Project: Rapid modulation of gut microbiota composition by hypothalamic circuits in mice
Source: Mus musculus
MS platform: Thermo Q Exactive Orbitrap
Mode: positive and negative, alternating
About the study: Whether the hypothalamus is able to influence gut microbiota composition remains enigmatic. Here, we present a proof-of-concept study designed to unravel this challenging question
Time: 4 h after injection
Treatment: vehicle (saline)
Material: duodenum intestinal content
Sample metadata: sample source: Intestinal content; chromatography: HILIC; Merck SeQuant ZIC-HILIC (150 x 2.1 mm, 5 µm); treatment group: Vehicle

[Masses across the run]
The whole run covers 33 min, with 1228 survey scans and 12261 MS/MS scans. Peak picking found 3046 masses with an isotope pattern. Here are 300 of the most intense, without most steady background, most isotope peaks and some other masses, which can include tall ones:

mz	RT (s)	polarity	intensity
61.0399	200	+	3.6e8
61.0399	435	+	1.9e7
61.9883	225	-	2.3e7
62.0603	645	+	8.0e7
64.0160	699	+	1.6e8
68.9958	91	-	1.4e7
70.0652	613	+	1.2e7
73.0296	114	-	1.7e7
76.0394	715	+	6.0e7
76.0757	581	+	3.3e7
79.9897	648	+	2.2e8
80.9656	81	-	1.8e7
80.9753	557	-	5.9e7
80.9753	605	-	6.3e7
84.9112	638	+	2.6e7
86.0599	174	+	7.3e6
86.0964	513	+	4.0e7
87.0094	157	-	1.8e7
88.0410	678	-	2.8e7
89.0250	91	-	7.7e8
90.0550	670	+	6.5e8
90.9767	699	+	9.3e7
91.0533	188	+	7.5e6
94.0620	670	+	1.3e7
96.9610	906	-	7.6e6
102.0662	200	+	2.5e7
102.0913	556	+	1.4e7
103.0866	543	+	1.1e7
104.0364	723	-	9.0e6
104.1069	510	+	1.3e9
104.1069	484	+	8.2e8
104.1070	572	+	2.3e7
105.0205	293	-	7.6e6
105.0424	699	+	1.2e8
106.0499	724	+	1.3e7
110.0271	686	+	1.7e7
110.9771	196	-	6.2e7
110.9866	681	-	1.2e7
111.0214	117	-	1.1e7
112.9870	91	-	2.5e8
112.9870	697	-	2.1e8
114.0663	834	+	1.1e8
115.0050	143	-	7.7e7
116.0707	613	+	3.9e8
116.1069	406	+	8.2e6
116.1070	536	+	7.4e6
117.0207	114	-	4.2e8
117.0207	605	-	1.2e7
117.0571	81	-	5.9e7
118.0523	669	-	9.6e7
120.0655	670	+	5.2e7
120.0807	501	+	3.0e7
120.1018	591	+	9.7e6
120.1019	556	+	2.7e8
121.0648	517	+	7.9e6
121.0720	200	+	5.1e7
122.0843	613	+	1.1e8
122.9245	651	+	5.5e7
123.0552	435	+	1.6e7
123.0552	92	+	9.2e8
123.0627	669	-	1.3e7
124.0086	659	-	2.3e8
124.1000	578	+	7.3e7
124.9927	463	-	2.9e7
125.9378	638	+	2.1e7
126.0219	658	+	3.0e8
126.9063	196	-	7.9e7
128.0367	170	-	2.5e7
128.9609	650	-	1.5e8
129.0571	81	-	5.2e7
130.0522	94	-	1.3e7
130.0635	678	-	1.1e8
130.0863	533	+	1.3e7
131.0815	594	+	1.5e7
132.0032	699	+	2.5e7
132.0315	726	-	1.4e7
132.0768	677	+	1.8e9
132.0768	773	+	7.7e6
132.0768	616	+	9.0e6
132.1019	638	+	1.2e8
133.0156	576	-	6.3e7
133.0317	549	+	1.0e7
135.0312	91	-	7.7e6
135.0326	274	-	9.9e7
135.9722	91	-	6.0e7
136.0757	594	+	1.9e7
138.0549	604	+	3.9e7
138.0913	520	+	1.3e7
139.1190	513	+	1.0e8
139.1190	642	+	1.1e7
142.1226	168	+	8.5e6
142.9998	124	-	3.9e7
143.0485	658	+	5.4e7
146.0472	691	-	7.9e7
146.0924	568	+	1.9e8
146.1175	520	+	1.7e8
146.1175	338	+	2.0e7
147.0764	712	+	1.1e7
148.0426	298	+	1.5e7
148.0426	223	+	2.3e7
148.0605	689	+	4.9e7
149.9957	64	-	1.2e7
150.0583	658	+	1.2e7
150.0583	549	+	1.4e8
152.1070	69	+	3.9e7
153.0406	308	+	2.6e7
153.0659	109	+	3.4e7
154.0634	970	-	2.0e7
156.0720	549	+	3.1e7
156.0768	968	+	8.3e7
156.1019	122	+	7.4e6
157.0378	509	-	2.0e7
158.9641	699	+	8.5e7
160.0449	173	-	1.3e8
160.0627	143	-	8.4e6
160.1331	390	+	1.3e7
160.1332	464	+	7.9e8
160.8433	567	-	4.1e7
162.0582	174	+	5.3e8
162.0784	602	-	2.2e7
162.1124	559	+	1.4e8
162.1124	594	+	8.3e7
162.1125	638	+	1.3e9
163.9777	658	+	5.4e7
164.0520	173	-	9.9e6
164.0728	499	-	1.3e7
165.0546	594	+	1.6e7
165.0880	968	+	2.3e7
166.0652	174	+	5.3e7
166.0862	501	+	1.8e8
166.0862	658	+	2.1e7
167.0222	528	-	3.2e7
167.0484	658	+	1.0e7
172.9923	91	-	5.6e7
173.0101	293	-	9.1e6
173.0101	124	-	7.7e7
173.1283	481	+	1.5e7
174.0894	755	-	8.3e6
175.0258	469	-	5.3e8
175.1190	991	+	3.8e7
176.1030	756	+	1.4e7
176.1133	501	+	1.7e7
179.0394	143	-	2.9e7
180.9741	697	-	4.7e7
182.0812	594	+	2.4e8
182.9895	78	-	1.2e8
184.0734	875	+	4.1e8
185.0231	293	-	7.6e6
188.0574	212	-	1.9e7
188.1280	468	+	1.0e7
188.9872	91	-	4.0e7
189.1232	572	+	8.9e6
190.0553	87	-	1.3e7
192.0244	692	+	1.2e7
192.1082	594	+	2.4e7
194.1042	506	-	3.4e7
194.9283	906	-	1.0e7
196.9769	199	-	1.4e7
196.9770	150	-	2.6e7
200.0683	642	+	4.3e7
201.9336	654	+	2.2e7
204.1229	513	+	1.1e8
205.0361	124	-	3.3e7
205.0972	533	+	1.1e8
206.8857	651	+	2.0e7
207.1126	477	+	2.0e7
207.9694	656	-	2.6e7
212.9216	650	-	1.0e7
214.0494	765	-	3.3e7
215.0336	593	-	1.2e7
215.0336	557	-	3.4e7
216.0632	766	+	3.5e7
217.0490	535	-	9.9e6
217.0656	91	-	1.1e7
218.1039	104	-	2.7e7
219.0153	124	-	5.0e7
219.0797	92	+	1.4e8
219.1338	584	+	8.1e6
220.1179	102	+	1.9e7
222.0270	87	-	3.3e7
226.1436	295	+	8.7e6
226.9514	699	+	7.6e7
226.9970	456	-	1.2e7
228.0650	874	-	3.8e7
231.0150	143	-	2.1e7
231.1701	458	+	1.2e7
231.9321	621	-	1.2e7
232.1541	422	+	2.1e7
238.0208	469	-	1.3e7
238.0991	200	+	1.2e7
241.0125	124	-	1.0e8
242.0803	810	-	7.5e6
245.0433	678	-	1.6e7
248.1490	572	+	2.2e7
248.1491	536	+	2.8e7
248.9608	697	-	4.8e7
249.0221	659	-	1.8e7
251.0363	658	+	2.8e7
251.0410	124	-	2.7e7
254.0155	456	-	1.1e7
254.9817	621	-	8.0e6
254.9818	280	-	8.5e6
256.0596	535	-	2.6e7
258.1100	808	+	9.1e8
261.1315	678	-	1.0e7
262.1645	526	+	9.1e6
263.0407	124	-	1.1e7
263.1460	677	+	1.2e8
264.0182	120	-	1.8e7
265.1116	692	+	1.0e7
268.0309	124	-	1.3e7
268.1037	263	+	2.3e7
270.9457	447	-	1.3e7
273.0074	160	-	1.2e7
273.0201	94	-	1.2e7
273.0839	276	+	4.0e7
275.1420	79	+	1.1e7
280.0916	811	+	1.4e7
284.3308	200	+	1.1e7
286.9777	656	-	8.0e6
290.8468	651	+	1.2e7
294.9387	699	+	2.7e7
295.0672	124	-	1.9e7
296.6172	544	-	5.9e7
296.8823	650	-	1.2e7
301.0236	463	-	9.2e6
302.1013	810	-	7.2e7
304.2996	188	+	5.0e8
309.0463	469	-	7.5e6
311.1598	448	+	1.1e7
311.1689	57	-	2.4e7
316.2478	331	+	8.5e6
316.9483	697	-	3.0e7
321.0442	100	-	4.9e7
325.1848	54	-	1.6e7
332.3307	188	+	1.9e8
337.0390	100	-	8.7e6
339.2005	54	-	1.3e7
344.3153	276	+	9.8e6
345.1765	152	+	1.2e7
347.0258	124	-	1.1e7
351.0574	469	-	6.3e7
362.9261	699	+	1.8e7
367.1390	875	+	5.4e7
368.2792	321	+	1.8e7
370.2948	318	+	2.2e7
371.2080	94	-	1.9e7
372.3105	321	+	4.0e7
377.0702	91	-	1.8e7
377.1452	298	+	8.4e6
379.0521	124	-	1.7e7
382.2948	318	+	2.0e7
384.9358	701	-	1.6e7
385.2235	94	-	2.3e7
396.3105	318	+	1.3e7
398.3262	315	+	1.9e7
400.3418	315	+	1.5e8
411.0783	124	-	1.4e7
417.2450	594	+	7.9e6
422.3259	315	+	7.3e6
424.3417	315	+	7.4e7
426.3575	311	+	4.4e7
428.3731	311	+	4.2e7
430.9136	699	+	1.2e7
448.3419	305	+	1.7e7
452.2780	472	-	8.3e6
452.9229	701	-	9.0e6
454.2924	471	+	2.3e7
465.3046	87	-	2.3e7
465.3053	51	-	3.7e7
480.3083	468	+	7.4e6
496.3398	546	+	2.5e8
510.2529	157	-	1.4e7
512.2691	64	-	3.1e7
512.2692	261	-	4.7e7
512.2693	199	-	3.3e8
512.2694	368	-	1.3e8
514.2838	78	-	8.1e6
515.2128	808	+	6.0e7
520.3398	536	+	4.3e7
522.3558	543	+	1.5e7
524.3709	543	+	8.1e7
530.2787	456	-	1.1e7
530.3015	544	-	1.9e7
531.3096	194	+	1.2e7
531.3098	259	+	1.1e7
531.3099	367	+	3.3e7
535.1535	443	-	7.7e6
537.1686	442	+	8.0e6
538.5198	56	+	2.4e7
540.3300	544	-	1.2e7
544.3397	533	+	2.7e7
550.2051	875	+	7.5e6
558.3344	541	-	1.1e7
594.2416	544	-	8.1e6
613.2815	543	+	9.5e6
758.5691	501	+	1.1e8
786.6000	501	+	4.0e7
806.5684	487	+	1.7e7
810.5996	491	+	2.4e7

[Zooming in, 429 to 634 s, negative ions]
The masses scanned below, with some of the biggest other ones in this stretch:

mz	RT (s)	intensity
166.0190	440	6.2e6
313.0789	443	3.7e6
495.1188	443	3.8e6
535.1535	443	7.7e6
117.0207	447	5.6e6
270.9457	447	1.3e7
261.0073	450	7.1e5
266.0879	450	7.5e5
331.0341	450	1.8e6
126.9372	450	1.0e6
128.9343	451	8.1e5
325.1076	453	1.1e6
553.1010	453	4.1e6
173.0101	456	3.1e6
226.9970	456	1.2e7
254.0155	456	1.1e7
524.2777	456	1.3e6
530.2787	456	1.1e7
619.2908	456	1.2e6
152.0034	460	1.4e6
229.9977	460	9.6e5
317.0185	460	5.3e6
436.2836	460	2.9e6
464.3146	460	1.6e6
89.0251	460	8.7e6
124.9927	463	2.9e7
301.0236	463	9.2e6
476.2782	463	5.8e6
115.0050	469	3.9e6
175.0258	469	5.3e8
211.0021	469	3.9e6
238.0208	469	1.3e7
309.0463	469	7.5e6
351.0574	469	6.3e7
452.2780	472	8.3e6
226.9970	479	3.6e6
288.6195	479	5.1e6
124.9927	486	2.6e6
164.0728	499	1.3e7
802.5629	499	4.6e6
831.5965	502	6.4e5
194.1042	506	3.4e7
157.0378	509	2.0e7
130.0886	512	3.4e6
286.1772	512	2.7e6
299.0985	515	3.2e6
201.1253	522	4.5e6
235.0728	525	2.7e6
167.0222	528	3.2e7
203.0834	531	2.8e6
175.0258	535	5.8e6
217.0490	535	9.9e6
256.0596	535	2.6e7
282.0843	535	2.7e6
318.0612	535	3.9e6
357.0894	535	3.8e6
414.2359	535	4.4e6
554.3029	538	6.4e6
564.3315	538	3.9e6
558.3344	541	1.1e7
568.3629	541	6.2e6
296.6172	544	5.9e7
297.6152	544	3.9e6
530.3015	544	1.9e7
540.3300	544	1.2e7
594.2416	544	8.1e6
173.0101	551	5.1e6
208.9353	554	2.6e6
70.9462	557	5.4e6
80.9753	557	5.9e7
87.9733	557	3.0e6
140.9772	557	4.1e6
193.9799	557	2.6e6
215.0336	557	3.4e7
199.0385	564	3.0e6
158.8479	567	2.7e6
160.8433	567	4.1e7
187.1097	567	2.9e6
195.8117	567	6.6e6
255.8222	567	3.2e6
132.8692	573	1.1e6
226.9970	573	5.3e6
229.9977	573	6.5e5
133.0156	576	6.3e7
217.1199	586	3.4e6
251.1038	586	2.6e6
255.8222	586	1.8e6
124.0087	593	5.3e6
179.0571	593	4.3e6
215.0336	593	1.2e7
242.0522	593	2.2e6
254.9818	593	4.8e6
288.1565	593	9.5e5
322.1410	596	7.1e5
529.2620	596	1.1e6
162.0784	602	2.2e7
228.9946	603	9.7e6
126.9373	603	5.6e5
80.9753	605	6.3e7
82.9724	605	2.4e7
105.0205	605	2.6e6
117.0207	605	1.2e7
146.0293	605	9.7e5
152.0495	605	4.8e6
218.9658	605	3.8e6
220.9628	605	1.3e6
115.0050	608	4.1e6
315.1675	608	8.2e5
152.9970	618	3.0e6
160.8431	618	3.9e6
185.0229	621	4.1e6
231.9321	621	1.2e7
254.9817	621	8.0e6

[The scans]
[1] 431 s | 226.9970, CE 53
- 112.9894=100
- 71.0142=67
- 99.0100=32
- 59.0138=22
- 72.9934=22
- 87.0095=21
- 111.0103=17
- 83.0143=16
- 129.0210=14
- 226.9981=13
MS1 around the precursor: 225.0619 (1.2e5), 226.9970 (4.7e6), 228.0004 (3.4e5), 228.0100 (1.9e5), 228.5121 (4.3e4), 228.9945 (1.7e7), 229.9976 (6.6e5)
Losses from the precursor: H3PO4 to 129.0210. Small ions: 83.0143 C4H3O2-, 72.9934 C2HO3-, 71.0142 C3H3O2-, 59.0138 C2H3O2-.

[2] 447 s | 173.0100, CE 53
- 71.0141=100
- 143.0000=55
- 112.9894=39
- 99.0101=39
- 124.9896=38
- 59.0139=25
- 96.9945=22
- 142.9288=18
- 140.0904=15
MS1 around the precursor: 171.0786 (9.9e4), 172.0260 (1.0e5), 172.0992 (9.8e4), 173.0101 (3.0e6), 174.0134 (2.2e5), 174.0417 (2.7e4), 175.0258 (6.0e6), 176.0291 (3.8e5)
Losses from the precursor: CH2O to 143.0000, C2H4O2 to 112.9894, C2H2O3 to 99.0101. Small ions: 71.0141 C3H3O2-, 59.0139 C2H3O2-.

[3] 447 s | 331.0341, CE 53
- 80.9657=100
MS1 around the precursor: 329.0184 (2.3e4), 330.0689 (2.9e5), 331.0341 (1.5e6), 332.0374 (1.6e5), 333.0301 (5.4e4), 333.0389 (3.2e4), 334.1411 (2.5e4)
Reads as inorganic or metal-containing ion. A better scan would help confirm this. (p = 0.78)

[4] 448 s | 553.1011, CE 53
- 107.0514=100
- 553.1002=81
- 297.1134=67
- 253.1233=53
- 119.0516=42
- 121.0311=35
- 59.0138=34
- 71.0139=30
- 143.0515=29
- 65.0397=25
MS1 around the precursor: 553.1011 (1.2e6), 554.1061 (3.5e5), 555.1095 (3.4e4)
Ion C24H25O13S-, likely [M-H]- of C24H26O13S; structure open.

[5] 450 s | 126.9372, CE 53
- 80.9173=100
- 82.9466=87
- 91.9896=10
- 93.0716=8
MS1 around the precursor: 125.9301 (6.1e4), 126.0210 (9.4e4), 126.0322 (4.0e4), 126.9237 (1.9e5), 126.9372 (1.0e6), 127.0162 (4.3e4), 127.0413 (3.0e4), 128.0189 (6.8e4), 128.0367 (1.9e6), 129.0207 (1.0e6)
Reads as inorganic or metal-containing ion. A better scan would help confirm this. (p = 0.78)

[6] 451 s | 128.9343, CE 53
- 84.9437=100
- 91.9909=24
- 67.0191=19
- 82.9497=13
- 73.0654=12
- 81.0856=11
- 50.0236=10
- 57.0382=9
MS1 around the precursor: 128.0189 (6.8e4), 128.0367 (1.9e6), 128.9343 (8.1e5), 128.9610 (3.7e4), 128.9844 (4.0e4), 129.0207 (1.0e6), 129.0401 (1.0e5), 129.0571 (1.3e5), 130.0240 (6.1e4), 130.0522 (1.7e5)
Reads as inorganic or metal-containing ion. A better scan would help confirm this. (p = 0.78) The spectrum may be mixed.

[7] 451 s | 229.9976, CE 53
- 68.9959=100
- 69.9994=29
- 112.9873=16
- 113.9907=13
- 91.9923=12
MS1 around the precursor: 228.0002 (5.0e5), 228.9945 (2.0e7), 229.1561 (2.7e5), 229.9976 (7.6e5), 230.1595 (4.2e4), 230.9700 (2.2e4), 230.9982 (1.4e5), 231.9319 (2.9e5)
Ion formula probably C4H3F6O4-. What was isolated is the M+1 isotope of that ion. (p = 0.89)

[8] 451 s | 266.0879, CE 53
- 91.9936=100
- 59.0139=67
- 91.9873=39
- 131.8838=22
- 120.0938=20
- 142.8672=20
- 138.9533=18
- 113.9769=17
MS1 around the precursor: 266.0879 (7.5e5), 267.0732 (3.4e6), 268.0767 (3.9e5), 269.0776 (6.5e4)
Ion formula C9H16NO8-; adduct and structure open. A better scan would help confirm this. Much of the strong signal is not assigned to this ion.

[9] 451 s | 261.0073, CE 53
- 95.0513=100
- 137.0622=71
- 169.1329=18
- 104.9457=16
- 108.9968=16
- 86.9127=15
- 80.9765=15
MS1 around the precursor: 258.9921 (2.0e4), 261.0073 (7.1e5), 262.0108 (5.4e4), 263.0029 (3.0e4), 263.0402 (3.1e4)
Ion formula C9H9O7S-; adduct and structure open. A better scan would help confirm this.

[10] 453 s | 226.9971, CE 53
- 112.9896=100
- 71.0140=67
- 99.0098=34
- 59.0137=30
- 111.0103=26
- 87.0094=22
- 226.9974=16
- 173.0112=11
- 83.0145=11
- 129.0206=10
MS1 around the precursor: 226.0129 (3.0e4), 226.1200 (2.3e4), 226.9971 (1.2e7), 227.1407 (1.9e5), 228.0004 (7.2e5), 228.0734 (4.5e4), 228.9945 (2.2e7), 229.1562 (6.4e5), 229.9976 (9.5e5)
Small ions: 71.0140 C3H3O2-, 59.0137 C2H3O2-.

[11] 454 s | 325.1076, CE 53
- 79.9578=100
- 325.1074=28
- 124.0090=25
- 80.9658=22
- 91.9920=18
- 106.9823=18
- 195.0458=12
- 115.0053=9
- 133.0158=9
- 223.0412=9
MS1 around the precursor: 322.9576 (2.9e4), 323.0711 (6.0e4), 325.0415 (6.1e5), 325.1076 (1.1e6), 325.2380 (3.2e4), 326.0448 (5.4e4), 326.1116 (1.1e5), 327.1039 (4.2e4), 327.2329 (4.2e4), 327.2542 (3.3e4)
[M-H]- of C11H22N2O7S; best candidate, uncertain: CC(C)(CO)C(O)C(=O)NCCC(=O)NCCS(=O)(=O)O. (p = 0.68). Class: Carboxylic acids and derivatives.
Candidates for C11H22N2O7S [M-H]-, with the chance of each:
0.68 CC(C)(CO)C(O)C(=O)NCCC(=O)NCCS(=O)(=O)O
0.32 none of these
Peak assignments:
80.9658 HO3S-
325.1074 precursor

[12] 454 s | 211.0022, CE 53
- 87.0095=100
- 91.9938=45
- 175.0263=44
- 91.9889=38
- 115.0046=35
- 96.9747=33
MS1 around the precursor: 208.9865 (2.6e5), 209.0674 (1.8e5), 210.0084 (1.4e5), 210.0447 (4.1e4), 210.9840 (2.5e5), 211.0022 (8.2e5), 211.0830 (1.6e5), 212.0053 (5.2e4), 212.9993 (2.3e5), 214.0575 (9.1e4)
Ion formula probably C6H8ClO6-.

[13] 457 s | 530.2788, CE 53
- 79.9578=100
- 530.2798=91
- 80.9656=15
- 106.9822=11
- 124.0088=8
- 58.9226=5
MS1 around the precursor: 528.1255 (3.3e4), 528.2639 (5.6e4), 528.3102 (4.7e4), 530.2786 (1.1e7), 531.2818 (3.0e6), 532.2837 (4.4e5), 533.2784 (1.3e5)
Ion C26H44NO8S-, likely [M-H]- of C26H45NO8S; structure open. (p = 0.83). Class: Steroids and steroid derivatives.
Peak assignments:
80.9656 HO3S-
530.2798 precursor

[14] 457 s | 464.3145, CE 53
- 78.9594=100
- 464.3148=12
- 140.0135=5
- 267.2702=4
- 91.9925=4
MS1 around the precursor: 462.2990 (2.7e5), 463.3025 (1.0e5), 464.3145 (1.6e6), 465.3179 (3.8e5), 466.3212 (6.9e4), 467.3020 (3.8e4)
Ion C23H47NO6P-, likely [M-H]- of C23H48NO6P; structure open. (p = 0.99).
Peak assignments:
78.9594 O3P-
267.2702 C18H35O-
464.3148 precursor

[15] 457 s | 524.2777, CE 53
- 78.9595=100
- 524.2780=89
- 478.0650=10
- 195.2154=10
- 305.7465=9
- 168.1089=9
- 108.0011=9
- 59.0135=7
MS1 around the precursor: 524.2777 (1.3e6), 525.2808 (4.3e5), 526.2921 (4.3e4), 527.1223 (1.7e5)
Ranked ion formulas (unconfirmed): C27H43NO7P- 0.74. The first would be C27H44NO7P as [M-H]-. If C27H43NO7P-: fragment formulas: 78.9595 O3P-, 59.0135 C2H3O2-.

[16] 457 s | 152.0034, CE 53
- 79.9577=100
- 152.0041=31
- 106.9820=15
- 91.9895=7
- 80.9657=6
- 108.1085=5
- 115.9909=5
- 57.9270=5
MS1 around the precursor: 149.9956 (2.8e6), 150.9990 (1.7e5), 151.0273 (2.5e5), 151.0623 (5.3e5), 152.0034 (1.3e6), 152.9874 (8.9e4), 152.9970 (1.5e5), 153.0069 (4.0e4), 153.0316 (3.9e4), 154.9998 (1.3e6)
Reads as inorganic or metal-containing ion. (p = 0.80)

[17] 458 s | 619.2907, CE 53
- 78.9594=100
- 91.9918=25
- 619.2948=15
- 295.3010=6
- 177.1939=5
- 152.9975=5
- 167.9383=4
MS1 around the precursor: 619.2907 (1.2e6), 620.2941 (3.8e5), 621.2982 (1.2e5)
Tentatively the lipid LPI 20:4 (C29H49O12P, [M-H]-). (p = 0.54).
Peak assignments:
78.9594 O3P-
295.3010 C20H39O-
619.2948 precursor

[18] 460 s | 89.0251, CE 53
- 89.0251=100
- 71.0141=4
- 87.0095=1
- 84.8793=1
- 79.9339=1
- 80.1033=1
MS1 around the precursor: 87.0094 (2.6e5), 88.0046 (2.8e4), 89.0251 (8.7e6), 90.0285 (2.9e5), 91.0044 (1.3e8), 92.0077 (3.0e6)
Losses from the precursor: H2O to 71.0141. Small ions: 71.0141 C3H3O2-.

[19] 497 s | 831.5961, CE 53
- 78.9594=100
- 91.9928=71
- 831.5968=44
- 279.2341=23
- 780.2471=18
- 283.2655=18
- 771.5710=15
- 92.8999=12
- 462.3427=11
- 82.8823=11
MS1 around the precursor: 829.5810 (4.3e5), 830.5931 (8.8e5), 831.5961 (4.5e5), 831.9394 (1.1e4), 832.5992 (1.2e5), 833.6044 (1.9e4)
Ion formula probably C45H85NO10P-. What was isolated is the M+1 isotope of that ion.

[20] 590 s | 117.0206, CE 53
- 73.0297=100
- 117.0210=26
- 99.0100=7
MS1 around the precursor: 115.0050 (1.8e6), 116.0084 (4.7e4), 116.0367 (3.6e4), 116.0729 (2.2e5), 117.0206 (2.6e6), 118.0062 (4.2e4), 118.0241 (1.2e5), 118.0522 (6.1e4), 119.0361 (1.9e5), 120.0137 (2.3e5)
Ion formula probably C5HN4-. This ion alone may not settle the call.

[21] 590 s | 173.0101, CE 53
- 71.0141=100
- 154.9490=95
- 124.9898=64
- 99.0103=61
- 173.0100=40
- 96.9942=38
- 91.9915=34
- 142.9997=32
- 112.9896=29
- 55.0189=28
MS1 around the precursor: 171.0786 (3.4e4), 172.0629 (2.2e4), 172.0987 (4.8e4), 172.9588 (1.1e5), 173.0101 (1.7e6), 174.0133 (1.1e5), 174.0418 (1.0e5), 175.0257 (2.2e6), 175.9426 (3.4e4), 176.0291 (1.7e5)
Ion formula probably C6H5O6-. Much of the strong signal is not assigned to this ion.

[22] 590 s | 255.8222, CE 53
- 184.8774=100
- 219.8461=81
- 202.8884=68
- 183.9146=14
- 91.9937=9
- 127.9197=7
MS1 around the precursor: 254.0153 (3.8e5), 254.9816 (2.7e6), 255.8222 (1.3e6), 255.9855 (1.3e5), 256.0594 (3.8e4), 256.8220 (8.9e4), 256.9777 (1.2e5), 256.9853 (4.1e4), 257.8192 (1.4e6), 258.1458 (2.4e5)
Reads as inorganic or metal-containing ion. (p = 0.80)

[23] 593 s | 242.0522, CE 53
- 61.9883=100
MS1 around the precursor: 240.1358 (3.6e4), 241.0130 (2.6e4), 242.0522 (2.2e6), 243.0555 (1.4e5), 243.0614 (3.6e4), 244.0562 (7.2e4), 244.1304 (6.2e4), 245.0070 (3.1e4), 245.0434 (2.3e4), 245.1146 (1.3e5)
Ranked ion formulas (unconfirmed): C7H16NO4S2- 0.31; C6H12NO9- 0.11. Losses from the precursor: C6H12O6 to 61.9883.

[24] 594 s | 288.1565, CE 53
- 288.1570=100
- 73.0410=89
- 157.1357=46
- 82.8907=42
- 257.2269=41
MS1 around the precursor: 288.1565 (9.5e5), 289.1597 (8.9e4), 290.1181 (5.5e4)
Ion C12H22N3O5-, likely [M-H]- of C12H23N3O5; structure open. A better scan would help confirm this. (p = 0.89).
Peak assignments:
73.0410 C2H5N2O-
157.1357 C8H17N2O-
288.1570 precursor

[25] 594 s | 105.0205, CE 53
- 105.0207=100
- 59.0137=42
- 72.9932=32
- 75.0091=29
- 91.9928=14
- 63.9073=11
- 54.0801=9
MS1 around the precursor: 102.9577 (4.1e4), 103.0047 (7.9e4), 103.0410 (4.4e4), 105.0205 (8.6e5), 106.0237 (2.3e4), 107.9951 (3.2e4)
Losses from the precursor: CH2O to 75.0091, CH4O to 72.9932. Small ions: 75.0091 C2H3O3-, 72.9932 C2HO3-, 59.0137 C2H3O2-.

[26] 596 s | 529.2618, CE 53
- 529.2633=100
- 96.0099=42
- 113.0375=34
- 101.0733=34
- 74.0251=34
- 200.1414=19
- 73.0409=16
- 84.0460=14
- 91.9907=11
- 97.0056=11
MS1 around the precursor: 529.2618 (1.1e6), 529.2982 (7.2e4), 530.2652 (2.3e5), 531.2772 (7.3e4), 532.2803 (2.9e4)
Small ions: 84.0460 C4H6NO-, 74.0251 C2H4NO2-, 73.0409 C2H5N2O-.

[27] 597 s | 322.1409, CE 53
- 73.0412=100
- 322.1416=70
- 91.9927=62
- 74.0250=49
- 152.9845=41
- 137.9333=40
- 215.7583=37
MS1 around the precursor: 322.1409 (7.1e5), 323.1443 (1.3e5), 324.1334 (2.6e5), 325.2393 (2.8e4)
Ion formula C15H20N3O5-; adduct and structure open. A better scan would help confirm this.

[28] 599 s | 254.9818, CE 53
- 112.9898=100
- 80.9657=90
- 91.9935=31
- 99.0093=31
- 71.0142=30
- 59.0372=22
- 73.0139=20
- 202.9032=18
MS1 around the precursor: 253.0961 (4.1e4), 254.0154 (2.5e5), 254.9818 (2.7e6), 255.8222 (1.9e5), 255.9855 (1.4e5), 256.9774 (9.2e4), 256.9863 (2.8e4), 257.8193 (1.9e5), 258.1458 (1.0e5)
Ion formula probably C6H7O9S-. (p = 0.50).
Candidates for C6H8O9S [M-H]-, with the chance of each:
0.25 ascorbic acid 2-sulfate, O=C1OC(C(O)CO)C(O)=C1OS(=O)(=O)O
0.75 none of these
Peak assignments:
71.0142 C3H3O2-
80.9657 HO3S-
99.0093 C4H3O3-

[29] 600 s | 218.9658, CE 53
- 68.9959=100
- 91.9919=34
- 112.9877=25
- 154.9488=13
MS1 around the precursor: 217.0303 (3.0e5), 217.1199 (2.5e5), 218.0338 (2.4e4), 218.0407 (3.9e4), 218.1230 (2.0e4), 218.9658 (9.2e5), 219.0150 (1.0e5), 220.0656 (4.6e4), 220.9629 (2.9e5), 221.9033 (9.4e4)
Ion C3H2ClF6O2-, likely [M+Cl]- of C3H2F6O2; structure open. (p = 0.84).
Candidates for C3H2F6O2 [M+Cl]-, with the chance of each:
0.57 1,1,1,3,3,3-hexafluoropropane-2,2-diol, OC(O)(C(F)(F)F)C(F)(F)F
0.43 none of these
Peak assignments:
68.9959 CF3-

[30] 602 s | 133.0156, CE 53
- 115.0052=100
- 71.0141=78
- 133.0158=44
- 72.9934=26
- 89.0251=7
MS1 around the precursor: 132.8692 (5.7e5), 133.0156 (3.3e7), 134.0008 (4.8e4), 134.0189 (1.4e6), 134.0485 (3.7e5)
Ion formula probably C5HN4O-. A better scan would help confirm this.

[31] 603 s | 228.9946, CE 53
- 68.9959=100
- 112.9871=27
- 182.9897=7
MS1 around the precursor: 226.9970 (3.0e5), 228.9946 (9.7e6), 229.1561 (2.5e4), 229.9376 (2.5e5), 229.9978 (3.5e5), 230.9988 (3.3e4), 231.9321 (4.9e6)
Ion formula probably C4H3F6O4-. (p = 0.84).
Peak assignments:
68.9959 CF3-
182.9897 C3HF6O2- (loss of CH2O2)

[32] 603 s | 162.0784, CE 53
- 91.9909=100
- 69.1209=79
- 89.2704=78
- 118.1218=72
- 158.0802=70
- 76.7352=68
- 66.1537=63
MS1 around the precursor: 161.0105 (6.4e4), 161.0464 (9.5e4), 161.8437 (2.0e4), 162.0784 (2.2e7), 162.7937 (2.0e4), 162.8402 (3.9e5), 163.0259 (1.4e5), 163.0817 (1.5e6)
Ion formula probably C7H8N5-. Much of the strong signal is not assigned to this ion.

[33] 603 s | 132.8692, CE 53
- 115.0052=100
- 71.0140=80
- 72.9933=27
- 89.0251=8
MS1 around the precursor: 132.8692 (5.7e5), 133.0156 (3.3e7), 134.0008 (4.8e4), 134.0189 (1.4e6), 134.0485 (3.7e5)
Unknown. The spectrum may be mixed.

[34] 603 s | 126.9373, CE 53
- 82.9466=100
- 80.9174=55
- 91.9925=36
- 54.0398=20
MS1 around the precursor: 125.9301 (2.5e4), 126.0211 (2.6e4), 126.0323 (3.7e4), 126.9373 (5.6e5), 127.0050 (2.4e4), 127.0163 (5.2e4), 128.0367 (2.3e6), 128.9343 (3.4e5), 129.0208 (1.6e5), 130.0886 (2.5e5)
Reads as inorganic or metal-containing ion. (p = 0.65)

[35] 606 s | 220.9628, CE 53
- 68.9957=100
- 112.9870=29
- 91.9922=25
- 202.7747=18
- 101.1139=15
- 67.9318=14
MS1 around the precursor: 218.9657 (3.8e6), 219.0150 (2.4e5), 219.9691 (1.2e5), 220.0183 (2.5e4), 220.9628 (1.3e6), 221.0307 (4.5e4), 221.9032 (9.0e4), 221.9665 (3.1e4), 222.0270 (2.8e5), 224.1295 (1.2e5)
Ion formula probably C3H2ClF6O2-. What was isolated is the M+2 isotope of that ion.

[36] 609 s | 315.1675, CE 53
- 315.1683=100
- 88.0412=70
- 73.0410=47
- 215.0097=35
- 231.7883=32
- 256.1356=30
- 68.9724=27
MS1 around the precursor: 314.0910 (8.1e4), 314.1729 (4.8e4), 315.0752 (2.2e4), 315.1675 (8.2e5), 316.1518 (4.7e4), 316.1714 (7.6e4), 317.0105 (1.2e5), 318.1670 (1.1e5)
Ion formula C13H23N4O5-; adduct and structure open. A better scan would help confirm this.

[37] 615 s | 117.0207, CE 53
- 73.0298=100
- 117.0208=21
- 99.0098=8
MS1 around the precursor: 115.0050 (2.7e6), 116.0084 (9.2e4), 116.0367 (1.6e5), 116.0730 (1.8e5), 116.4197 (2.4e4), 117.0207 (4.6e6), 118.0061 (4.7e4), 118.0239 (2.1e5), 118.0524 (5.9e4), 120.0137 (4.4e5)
Ion formula probably C5HN4-. This ion alone may not settle the call.

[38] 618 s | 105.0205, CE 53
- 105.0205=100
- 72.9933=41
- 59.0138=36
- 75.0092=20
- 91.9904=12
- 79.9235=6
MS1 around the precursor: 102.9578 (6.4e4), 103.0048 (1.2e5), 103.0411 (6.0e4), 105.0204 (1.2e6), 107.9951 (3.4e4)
Losses from the precursor: CH2O to 75.0092, CH4O to 72.9933. Small ions: 75.0092 C2H3O3-, 72.9933 C2HO3-, 59.0138 C2H3O2-.

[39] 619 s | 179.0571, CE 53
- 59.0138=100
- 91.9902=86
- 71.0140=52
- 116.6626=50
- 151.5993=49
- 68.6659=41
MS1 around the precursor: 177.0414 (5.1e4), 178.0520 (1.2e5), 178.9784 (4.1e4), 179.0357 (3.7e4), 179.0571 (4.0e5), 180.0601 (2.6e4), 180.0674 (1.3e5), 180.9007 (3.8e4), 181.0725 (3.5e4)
Ion formula probably C7H7N4O2-. A better scan would help confirm this. (p = 0.80).
Peak assignments:
59.0138 C2H3O2-
71.0140 C3H3O2-

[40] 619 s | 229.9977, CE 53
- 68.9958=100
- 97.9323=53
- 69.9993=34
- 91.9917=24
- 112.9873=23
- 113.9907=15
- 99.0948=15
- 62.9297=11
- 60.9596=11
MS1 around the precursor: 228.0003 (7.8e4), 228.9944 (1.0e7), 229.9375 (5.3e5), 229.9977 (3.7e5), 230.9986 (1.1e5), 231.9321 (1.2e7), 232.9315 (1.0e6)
Ion formula probably C4H3F6O4-. What was isolated is the M+1 isotope of that ion. The spectrum may be mixed.

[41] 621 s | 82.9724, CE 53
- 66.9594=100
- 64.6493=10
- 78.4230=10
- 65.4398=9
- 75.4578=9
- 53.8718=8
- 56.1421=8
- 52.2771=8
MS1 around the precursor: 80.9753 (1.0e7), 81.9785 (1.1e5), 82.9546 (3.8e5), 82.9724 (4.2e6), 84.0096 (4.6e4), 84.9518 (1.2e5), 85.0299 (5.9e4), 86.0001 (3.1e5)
Reads as inorganic or metal-containing ion. A better scan would help confirm this. (p = 0.78)

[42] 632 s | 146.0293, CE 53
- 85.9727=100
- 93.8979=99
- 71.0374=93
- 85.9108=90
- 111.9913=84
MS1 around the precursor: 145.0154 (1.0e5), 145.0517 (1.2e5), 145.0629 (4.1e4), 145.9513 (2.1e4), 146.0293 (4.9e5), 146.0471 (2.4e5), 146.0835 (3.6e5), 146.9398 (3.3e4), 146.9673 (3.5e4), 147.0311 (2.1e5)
Reads as inorganic or metal-containing ion. (p = 0.65) The spectrum may be mixed.

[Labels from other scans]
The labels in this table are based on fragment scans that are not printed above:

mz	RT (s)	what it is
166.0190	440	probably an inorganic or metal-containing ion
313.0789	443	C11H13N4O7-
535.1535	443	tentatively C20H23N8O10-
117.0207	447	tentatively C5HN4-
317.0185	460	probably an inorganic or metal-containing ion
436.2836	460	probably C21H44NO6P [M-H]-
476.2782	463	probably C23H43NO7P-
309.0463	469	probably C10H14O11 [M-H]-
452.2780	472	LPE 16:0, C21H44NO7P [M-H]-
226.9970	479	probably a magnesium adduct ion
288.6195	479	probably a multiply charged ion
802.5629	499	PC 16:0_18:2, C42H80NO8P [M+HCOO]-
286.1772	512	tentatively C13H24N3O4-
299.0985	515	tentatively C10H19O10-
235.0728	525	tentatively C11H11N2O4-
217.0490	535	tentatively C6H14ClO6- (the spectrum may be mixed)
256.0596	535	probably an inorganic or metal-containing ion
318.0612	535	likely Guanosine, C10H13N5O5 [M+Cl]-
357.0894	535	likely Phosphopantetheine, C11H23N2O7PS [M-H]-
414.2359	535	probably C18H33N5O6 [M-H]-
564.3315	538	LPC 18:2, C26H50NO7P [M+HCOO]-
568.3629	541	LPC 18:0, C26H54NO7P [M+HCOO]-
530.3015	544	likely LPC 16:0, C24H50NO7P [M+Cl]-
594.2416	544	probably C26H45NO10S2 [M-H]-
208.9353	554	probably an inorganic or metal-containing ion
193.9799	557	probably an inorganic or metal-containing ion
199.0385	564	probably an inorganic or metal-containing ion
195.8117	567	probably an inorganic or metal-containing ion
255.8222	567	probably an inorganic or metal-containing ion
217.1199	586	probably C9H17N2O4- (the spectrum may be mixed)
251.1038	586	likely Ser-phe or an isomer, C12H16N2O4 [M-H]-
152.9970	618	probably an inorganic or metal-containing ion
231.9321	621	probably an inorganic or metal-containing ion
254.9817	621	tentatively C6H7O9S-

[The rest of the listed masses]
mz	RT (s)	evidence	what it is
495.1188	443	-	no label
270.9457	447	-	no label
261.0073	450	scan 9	probably C9H9O7S-
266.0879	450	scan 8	probably C9H16NO8- (the spectrum may be mixed)
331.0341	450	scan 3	probably an inorganic or metal-containing ion
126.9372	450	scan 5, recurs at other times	probably an inorganic or metal-containing ion (perhaps background, or a peak's tail)
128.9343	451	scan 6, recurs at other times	probably an inorganic or metal-containing ion (perhaps background, or a peak's tail)
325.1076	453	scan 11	tentatively CC(C)(CO)C(O)C(=O)NCCC(=O)NCCS(=O)(=O)O, C11H22N2O7S [M-H]-
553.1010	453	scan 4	probably C24H26O13S [M-H]-
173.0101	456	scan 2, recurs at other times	no label (perhaps background, or a peak's tail)
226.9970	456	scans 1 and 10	no label
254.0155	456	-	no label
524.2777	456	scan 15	no label
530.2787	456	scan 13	probably C26H45NO8S [M-H]-
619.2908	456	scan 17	tentatively LPI 20:4, C29H49O12P [M-H]-
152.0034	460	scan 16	probably an inorganic or metal-containing ion
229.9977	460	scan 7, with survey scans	probably an isotope peak of 226.9970
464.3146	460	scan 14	probably C23H48NO6P [M-H]-
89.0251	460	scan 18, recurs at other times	no label (perhaps background, or a peak's tail)
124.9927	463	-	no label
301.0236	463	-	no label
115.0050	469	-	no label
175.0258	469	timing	probably [M-H]- of the molecule that gives 211.0021 (tentatively C6H8O6)
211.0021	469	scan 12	tentatively C6H8ClO6-, which with 175.0258, 238.0208 and 351.0574 fits [M+Cl]- of C6H8O6
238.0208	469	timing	probably [M+NO3]- of the molecule that gives 211.0021 (tentatively C6H8O6)
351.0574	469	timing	probably [2M-H]- of the molecule that gives 211.0021 (tentatively C6H8O6)
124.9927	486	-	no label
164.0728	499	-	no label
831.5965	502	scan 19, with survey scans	probably an isotope peak of 830.5930
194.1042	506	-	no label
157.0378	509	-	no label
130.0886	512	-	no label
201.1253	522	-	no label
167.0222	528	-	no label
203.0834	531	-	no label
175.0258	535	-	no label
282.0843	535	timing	probably [M-H]- of the molecule that gives 318.0612 (likely Guanosine)
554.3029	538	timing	probably [M+Cl]- of the molecule that gives 564.3315 (LPC 18:2)
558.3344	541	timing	probably [M+Cl]- of the molecule that gives 568.3629 (LPC 18:0)
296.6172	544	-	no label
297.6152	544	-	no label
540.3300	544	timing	probably [M+HCOO]- of the molecule that gives 530.3015 (likely LPC 16:0)
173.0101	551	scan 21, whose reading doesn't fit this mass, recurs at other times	no label (perhaps background, or a peak's tail)
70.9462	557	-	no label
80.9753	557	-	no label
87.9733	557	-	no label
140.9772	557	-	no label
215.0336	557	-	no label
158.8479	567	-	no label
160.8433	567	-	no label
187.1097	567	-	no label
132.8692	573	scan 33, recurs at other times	no label (perhaps background, or a peak's tail)
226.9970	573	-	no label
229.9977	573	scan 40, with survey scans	probably an isotope peak of 226.9970
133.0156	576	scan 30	tentatively C5HN4O-
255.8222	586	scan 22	probably an inorganic or metal-containing ion
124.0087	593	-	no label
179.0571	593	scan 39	tentatively C7H7N4O2-, which with 215.0336 and 242.0522 fits [M-H]- of C7H8N4O2
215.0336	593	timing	probably [M+Cl]- of the molecule that gives 179.0571 (tentatively C7H8N4O2)
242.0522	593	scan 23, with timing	probably [M+NO3]- of the molecule that gives 179.0571 (tentatively C7H8N4O2)
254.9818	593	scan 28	tentatively C6H7O9S-
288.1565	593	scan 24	probably C12H23N3O5 [M-H]-
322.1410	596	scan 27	probably C15H20N3O5-
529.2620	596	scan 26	no label
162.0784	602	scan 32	tentatively C7H8N5- (the spectrum may be mixed)
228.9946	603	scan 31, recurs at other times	tentatively C4H3F6O4- (perhaps background, or a peak's tail)
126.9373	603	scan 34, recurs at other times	probably an inorganic or metal-containing ion (perhaps background, or a peak's tail)
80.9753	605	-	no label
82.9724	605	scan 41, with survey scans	probably an isotope peak of 80.9753
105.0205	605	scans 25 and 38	no label
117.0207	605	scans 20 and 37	tentatively C5HN4-
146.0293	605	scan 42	probably an inorganic or metal-containing ion
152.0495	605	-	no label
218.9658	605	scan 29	probably C3H2F6O2 [M+Cl]-
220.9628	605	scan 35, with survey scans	probably an isotope peak of 218.9658
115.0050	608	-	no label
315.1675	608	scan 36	probably C13H23N4O5-
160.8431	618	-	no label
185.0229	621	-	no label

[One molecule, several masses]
- At 469 s, 4 masses probably come from one molecule, C6H8O6: 211.0021 [M+Cl]-, 175.0258 [M-H]-, 238.0208 [M+NO3]- and 351.0574 [2M-H]-.
- At 535 s, 2 masses probably come from one molecule, likely Guanosine (C10H13N5O5): 318.0612 [M+Cl]- and 282.0843 [M-H]-.
- At 538 s, 2 masses probably come from one molecule, LPC 18:2 (C26H50NO7P): 564.3315 [M+HCOO]- and 554.3029 [M+Cl]-.
- At 541 s, 2 masses probably come from one molecule, LPC 18:0 (C26H54NO7P): 568.3629 [M+HCOO]- and 558.3344 [M+Cl]-.
- At 544 s, 2 masses probably come from one molecule, likely LPC 16:0 (C24H50NO7P): 530.3015 [M+Cl]- and 540.3300 [M+HCOO]-.
- At 593 s, 3 masses probably come from one molecule, C7H8N4O2: 179.0571 [M-H]-, 215.0336 [M+Cl]- and 242.0522 [M+NO3]-.